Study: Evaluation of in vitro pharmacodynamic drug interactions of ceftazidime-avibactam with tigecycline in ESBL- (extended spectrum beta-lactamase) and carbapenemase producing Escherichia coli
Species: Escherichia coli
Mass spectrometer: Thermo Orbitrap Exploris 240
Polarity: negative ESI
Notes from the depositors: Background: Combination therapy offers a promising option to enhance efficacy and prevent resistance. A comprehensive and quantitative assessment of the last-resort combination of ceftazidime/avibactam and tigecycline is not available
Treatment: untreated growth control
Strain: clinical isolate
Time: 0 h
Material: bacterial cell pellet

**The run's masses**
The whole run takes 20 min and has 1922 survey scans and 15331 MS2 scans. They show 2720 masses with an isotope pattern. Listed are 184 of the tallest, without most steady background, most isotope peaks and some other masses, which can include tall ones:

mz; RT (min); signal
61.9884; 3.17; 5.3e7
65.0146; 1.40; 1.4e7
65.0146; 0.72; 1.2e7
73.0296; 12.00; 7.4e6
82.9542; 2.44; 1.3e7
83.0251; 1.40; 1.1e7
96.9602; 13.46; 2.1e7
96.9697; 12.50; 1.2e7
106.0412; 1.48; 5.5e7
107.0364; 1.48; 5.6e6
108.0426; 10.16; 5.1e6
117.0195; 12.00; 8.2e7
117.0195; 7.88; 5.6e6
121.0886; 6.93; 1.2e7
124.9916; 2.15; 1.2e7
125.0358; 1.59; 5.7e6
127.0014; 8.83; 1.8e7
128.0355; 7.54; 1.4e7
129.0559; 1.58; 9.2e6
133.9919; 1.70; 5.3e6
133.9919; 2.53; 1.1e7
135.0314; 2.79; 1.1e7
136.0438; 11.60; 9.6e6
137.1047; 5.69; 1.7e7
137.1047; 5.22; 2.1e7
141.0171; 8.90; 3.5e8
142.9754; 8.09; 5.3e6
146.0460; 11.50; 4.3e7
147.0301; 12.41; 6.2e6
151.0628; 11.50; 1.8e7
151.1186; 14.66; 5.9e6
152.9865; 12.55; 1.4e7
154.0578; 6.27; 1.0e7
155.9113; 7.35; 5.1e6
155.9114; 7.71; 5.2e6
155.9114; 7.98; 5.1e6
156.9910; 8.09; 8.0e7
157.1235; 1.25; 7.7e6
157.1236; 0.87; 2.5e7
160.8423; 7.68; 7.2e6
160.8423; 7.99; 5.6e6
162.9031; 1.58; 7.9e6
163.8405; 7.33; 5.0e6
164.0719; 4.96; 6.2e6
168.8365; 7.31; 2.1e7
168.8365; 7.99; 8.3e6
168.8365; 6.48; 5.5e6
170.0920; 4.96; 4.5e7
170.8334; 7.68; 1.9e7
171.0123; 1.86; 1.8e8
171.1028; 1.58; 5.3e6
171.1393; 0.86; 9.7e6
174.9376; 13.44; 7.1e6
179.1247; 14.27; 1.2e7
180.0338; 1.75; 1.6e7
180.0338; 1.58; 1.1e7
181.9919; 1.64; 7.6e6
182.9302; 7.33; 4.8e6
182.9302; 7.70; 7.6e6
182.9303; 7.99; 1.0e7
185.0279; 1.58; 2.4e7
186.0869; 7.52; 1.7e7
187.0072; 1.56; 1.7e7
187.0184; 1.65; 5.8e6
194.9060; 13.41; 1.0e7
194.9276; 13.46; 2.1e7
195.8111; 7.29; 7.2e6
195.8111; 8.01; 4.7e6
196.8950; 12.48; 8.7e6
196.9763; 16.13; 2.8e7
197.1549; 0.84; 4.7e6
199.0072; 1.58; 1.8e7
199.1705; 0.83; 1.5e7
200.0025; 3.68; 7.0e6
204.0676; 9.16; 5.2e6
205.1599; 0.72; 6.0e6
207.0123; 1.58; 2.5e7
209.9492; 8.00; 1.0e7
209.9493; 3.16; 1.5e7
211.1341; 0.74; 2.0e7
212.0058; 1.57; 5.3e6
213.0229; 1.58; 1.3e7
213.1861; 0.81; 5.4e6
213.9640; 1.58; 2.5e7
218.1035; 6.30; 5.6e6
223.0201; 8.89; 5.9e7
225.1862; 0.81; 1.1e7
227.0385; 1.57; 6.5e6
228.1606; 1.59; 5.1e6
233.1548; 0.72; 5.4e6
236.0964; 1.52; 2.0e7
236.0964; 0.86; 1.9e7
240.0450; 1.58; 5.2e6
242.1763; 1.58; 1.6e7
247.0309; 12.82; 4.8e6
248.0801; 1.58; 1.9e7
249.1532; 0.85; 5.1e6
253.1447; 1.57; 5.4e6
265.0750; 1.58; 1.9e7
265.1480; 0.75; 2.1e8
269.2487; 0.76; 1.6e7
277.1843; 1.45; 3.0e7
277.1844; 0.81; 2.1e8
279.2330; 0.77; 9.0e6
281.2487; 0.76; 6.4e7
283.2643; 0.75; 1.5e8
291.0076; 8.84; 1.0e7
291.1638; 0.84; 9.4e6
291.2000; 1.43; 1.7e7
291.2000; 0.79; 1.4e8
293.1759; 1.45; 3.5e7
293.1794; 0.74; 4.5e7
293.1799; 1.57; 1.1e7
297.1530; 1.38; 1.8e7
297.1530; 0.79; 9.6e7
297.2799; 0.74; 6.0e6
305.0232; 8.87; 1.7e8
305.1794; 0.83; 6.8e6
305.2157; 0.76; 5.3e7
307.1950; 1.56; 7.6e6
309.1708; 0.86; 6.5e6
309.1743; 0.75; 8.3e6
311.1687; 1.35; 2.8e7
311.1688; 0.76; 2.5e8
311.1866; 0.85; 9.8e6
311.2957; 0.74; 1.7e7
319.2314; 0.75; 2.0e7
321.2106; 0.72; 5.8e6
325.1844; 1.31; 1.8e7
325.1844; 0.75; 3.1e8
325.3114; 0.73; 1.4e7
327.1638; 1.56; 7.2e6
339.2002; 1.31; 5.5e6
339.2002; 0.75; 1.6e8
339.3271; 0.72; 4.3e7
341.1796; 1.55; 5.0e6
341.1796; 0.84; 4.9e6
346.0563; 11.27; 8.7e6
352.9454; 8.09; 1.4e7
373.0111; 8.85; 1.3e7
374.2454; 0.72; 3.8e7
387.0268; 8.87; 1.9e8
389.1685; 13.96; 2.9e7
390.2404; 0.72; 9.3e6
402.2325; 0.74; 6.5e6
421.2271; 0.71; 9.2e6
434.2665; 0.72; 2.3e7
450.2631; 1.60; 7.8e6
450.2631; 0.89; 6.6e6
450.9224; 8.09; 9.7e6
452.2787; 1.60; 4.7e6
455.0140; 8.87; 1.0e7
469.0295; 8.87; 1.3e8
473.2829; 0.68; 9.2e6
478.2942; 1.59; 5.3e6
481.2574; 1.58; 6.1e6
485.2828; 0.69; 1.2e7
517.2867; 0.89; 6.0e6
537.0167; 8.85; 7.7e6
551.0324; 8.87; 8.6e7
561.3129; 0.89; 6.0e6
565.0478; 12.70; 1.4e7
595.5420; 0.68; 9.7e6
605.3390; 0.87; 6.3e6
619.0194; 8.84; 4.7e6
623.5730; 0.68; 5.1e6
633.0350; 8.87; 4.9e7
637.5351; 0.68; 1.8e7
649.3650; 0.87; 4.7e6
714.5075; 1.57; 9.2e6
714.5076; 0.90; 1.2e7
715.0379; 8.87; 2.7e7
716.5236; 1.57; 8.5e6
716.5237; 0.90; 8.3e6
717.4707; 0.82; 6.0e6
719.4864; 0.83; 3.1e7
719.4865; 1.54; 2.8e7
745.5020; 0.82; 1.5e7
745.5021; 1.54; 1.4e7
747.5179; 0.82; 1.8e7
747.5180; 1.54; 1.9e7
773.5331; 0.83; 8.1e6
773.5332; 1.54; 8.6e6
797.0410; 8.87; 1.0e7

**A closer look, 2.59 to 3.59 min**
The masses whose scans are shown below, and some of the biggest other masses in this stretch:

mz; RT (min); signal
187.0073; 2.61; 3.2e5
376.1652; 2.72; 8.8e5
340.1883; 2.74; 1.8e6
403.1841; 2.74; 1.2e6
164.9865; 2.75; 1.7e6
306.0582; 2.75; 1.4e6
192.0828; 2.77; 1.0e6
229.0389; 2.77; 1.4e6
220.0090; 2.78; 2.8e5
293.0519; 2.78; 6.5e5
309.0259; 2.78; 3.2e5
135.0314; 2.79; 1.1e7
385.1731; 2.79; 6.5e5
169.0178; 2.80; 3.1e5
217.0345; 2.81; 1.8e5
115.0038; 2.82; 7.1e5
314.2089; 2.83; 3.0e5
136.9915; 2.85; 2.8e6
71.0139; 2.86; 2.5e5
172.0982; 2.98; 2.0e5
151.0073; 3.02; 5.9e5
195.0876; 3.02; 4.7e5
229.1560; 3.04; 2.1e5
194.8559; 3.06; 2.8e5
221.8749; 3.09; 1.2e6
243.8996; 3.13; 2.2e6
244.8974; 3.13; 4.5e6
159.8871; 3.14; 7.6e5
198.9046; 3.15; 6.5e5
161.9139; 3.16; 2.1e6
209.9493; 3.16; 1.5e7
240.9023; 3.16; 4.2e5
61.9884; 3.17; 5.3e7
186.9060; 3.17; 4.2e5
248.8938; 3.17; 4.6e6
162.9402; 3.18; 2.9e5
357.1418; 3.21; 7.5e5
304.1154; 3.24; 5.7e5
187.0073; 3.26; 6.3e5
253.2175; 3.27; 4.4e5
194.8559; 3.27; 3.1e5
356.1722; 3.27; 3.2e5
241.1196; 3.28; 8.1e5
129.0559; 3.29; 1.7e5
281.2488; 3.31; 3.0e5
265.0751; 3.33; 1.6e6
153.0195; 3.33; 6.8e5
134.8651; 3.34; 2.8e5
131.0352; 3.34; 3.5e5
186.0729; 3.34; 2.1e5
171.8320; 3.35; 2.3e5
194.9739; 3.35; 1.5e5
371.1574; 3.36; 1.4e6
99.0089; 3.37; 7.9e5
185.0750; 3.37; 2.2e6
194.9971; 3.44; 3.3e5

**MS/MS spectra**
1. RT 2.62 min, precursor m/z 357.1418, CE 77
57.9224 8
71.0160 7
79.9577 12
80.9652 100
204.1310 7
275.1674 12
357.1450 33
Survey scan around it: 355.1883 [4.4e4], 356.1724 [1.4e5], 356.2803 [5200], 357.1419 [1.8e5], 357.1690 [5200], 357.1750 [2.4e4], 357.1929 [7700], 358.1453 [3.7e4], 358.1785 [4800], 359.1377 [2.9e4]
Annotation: Likely formula C14H30O6S2 ([M-H]-, ion C14H29O6S2-).
Fragment ions: 357.1450: C14H29O6S2- precursor; 80.9652: HO3S-
Ranked candidates for C14H30O6S2 [M-H]-: tetradecane-1,2-disulfonic acid, CCCCCCCCCCCCC(CS(=O)(=O)O)S(=O)(=O)O: 0.14; CCCCC(CCCCC(CCCC)S(=O)(=O)O)S(=O)(=O)O (in silico): 0.04; not listed: 0.82

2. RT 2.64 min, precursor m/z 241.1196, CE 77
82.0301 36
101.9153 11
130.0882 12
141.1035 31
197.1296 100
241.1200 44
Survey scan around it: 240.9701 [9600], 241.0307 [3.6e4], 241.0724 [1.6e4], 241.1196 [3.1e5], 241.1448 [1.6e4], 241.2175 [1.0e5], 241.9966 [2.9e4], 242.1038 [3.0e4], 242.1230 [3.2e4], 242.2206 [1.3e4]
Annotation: Likely formula C11H18N2O4 ([M-H]-, ion C11H17N2O4-).
Fragment ions: 241.1200: C11H17N2O4- precursor; 197.1296: C10H17N2O2- (loss of CO2); 141.1035: C7H13N2O- (loss of C4H4O3); 130.0882: C6H12NO2- (loss of C5H5NO2); 82.0301: C4H4NO- (loss of C7H13NO3)
Ranked candidates for C11H18N2O4 [M-H]-: Pyroglutamylleucine, CC(C)CC(NC(=O)C1CCC(=O)N1)C(=O)O: 0.41; PyroglutamylIsoleucine, CCC(C)C(NC(=O)C1CCC(=O)N1)C(=O)O: 0.28; 2-[(5-oxopyrrolidine-2-carbonyl)amino]hexanoic acid, CCCCC(NC(=O)C1CCC(=O)N1)C(=O)O: 0.05; not listed: 0.26

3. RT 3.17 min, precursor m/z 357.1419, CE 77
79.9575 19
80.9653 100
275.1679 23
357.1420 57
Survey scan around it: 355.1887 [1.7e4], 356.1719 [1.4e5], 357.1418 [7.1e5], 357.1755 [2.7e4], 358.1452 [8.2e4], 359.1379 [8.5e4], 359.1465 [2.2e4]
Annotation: Ion formula C14H29O6S2-; adduct and structure open.
Fragment ions: 357.1420: C14H29O6S2- precursor; 80.9653: HO3S-

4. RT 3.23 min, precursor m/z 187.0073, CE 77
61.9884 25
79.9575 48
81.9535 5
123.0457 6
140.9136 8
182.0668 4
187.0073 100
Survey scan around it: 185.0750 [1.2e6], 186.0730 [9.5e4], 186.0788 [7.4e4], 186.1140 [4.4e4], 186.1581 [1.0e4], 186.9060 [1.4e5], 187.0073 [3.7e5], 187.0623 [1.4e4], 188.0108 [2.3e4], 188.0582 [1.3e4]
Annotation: Ion formula C7H7O4S-; adduct and structure open.
Fragment ions: 187.0073: C7H7O4S- precursor; 123.0457: C7H7O2- (loss of O2S)

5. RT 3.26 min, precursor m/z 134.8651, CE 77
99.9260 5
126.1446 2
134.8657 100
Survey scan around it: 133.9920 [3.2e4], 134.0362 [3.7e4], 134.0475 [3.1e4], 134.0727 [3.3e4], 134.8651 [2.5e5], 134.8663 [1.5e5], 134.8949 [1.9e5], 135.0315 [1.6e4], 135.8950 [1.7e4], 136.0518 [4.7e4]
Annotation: Likely inorganic or metal-containing ion. This scan alone may not settle the call. The spectrum may be mixed.

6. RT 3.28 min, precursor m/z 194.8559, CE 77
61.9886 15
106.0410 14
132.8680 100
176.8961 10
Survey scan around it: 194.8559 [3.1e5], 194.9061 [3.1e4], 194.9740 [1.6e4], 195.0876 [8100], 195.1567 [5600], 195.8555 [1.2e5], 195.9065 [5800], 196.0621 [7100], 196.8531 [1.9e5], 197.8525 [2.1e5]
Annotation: Likely inorganic or metal-containing ion.

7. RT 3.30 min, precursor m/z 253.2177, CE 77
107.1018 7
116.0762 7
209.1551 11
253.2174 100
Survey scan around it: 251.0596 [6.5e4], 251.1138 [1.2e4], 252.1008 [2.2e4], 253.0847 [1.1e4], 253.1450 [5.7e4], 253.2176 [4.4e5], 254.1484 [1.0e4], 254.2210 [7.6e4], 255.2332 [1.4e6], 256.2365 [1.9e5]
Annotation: Ion formula C16H29O2-; adduct and structure open. Possibly formed in the source.

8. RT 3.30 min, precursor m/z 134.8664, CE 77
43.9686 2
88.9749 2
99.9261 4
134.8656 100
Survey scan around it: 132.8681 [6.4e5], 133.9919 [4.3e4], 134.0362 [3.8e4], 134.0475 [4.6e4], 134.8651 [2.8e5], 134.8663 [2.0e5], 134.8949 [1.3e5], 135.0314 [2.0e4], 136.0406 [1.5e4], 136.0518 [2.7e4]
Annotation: Likely inorganic or metal-containing ion. This scan alone may not settle the call. The spectrum may be mixed.

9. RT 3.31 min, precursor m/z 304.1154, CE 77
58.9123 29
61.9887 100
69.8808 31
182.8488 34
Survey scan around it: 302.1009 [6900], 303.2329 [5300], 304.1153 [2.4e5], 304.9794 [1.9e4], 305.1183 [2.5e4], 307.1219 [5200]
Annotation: This mass peaks at the same time as that of scan 2, and together they fit one molecule, C11H18N2O4, as [M-H]- there and [M+NO3]- here. So this ion is probably C11H18N3O7-.

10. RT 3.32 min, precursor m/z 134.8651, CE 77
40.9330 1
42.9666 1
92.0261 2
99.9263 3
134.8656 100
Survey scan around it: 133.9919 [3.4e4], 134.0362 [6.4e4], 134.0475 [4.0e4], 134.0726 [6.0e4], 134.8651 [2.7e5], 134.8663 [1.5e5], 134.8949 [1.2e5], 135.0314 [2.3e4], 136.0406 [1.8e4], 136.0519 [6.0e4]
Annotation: Likely inorganic or metal-containing ion. The spectrum may be mixed.

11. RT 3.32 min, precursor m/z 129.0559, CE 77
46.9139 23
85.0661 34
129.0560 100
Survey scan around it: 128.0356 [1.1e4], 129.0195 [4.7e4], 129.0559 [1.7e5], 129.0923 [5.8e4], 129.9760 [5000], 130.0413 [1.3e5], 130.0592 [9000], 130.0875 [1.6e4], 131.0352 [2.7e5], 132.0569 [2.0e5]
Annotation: Ion formula C6H9O3-; adduct and structure open. This scan alone may not settle the call.
Fragment ions: 129.0560: C6H9O3- precursor; 85.0661: C5H9O- (loss of CO2)
Ranked candidates for C6H10O3 [M-H]-: 2-(hydroxymethyl)pentanedial, O=CCCC(C=O)CO: 0.25; 2-(2-hydroxyethyl)butanedial, O=CCC(C=O)CCO: 0.05; not listed: 0.70

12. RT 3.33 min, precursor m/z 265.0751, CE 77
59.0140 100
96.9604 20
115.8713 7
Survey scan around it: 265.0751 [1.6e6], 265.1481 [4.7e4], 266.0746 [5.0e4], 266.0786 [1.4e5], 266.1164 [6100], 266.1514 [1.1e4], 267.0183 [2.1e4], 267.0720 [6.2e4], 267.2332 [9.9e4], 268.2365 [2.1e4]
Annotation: Ion formula probably C10H17O6S-.
Fragment ions: 96.9604: HO4S- (loss of C10H16O2); 59.0140: C2H3O2-

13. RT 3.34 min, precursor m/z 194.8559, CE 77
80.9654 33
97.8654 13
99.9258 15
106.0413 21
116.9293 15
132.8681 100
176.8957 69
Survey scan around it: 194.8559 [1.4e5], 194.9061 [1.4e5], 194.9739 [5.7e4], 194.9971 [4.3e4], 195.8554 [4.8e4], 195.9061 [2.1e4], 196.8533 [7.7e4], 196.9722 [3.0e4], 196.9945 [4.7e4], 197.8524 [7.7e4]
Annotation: Likely inorganic or metal-containing ion. The spectrum may be mixed.

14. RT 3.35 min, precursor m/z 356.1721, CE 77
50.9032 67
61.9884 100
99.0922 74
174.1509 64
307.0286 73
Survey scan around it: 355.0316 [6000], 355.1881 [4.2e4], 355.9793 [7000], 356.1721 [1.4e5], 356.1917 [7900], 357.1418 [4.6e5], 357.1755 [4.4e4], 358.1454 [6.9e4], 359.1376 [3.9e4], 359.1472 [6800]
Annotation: Ion formula probably C17H26NO7-. This scan alone may not settle the call. Much of the strong signal is not assigned to this ion.

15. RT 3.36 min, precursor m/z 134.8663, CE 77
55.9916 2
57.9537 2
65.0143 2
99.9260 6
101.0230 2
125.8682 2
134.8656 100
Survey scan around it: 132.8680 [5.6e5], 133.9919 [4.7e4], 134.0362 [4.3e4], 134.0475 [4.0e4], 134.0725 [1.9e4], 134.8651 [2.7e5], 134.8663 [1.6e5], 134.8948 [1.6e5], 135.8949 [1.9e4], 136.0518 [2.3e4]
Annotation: Likely inorganic or metal-containing ion. This scan alone may not settle the call. The spectrum may be mixed.

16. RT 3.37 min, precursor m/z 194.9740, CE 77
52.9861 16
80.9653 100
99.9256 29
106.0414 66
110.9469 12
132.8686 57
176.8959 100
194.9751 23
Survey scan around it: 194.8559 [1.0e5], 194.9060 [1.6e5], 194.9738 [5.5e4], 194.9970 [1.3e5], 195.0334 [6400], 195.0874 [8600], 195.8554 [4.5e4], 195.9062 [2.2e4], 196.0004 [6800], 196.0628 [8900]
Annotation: Likely inorganic or metal-containing ion. The spectrum may be mixed.

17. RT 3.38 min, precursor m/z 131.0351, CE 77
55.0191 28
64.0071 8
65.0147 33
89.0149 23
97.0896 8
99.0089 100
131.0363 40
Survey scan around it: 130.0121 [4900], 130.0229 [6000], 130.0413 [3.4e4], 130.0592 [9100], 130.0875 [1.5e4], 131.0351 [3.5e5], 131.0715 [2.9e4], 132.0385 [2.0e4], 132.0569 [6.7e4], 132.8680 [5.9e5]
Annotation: Ion formula C5H7O4-; adduct and structure open. This scan alone may not settle the call.
Fragment ions: 131.0363: C5H7O4- precursor; 99.0089: C4H3O3- (loss of CH4O); 55.0191: C3H3O- (loss of C2H4O3)

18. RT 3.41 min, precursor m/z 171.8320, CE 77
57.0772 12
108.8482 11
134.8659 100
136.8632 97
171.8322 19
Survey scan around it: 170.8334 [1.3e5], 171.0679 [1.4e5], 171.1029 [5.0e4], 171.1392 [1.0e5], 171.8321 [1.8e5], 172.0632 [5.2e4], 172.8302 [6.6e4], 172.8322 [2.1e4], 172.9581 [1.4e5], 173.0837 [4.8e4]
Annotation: Likely inorganic or metal-containing ion. This scan alone may not settle the call.

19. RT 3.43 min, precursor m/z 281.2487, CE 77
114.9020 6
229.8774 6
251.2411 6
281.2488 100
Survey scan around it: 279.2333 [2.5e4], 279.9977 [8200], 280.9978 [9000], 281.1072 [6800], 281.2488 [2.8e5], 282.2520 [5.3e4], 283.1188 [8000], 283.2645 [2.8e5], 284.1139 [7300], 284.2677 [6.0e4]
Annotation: Ion formula C18H33O2-; adduct and structure open. Possibly formed in the source.

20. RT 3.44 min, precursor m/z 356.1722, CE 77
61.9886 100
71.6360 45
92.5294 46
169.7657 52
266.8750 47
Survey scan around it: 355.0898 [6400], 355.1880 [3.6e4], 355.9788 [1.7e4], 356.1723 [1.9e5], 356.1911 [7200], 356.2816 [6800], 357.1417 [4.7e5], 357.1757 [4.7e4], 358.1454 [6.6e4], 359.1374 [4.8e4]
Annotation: Ion formula probably C17H26NO7-. This scan alone may not settle the call. Much of the strong signal is not assigned to this ion.

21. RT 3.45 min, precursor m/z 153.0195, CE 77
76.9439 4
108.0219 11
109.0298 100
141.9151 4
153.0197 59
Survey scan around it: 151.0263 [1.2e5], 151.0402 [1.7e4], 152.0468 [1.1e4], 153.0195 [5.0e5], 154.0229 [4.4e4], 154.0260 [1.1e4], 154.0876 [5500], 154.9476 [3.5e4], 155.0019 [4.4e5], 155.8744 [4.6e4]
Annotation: Tentatively 2,5-dihydroxybenzoic acid, O=C(O)c1cc(O)ccc1O or a related isomer (C7H6O4, [M-H]-).
Fragment ions: 153.0197: C7H5O4- precursor; 109.0298: C6H5O2- (loss of CO2); 108.0219: C6H4O2-•
Ranked candidates for C7H6O4 [M-H]-: 2,5-dihydroxybenzoic acid, O=C(O)c1cc(O)ccc1O: 0.47; 2,4-Dihydroxybenzoic acid, O=C(O)c1ccc(O)cc1O: 0.07; not listed: 0.46

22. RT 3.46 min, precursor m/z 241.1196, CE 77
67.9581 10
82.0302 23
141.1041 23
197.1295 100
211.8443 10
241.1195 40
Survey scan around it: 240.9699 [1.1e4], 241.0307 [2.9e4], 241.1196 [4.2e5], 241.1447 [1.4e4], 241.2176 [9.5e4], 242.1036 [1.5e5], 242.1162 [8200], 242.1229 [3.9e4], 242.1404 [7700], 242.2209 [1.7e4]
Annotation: Likely formula C11H18N2O4 ([M-H]-, ion C11H17N2O4-). Class: Carboxylic acids and derivatives.
Fragment ions: 241.1195: C11H17N2O4- precursor; 197.1295: C10H17N2O2- (loss of CO2); 141.1041: C7H13N2O- (loss of C4H4O3); 82.0302: C4H4NO- (loss of C7H13NO3)
Ranked candidates for C11H18N2O4 [M-H]-: Pyroglutamylleucine, CC(C)CC(NC(=O)C1CCC(=O)N1)C(=O)O: 0.37; PyroglutamylIsoleucine, CCC(C)C(NC(=O)C1CCC(=O)N1)C(=O)O: 0.24; CC=C(NC(=O)C(NC=O)C(C)CC)C(=O)O (in silico): 0.05; not listed: 0.34

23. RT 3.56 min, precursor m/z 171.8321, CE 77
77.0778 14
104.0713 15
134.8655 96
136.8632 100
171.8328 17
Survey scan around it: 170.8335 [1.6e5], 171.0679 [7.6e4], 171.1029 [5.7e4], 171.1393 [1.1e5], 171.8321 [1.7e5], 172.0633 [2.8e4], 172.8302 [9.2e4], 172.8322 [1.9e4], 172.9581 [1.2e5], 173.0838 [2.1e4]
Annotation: Likely inorganic or metal-containing ion. This scan alone may not settle the call.

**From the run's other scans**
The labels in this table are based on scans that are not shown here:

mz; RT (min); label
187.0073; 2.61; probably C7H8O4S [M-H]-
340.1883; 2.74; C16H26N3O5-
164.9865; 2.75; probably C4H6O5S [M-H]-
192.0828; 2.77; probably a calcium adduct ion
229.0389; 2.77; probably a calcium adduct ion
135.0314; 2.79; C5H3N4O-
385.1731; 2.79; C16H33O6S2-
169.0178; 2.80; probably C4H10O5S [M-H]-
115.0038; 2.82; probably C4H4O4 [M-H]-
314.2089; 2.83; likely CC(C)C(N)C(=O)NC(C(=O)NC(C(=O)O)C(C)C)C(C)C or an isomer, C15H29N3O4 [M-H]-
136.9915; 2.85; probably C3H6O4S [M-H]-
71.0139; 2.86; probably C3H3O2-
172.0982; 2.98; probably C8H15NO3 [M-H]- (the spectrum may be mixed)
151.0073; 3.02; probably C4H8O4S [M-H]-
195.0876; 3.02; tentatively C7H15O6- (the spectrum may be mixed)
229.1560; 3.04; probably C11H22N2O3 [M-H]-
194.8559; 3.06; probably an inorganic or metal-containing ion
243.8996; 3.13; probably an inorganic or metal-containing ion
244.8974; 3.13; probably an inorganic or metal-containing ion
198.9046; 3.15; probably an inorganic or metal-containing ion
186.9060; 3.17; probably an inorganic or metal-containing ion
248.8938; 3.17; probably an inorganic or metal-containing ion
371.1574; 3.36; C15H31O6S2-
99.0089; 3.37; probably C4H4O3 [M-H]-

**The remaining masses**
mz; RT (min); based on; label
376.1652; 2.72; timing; probably [M+Cl]- of the molecule that gives 340.1883 (C16H27N3O5)
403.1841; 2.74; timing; probably [M+NO3]- of the molecule that gives 340.1883 (C16H27N3O5)
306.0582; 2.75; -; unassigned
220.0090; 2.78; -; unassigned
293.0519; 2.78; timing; probably [2M+Na-2H]- of the molecule that gives 135.0314 (C5H4N4O)
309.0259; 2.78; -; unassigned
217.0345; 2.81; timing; probably [M-H+CH3COONa]- of the molecule that gives 135.0314 (C5H4N4O)
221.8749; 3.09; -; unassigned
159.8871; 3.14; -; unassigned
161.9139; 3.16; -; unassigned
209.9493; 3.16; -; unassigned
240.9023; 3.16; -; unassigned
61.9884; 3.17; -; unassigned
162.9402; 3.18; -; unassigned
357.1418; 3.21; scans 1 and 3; probably C14H30O6S2 [M-H]-
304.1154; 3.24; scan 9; tentatively C11H18N3O7-
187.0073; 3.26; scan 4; C7H7O4S-
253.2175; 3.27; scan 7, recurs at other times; probably C16H29O2- (perhaps background, or a peak's tail)
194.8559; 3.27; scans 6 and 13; probably an inorganic or metal-containing ion
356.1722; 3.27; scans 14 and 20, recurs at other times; tentatively C17H26NO7- (the spectrum may be mixed) (perhaps background, or a peak's tail)
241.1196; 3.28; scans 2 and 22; probably C11H18N2O4 [M-H]-
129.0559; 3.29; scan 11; probably C6H9O3-
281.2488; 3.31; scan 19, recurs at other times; probably C18H33O2- (perhaps background, or a peak's tail)
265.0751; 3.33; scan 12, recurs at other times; tentatively C10H17O6S- (perhaps background, or a peak's tail)
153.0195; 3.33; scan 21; tentatively 2,5-dihydroxybenzoic acid or an isomer, C7H6O4 [M-H]-
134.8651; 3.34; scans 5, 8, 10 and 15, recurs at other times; probably an inorganic or metal-containing ion (perhaps background, or a peak's tail)
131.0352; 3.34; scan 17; probably C5H7O4-
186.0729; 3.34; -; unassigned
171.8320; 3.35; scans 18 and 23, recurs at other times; probably an inorganic or metal-containing ion (perhaps background, or a peak's tail)
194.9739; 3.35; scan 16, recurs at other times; probably an inorganic or metal-containing ion (perhaps background, or a peak's tail)
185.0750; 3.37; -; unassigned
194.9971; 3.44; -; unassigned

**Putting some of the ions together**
- At 2.74 min, 3 masses probably come from one molecule, C16H27N3O5: 340.1883 [M-H]-, 376.1652 [M+Cl]- and 403.1841 [M+NO3]-.
- At 2.79 min, 3 masses probably come from one molecule, C5H4N4O: 135.0314 [M-H]-, 217.0345 [M-H+CH3COONa]- and 293.0519 [2M+Na-2H]-.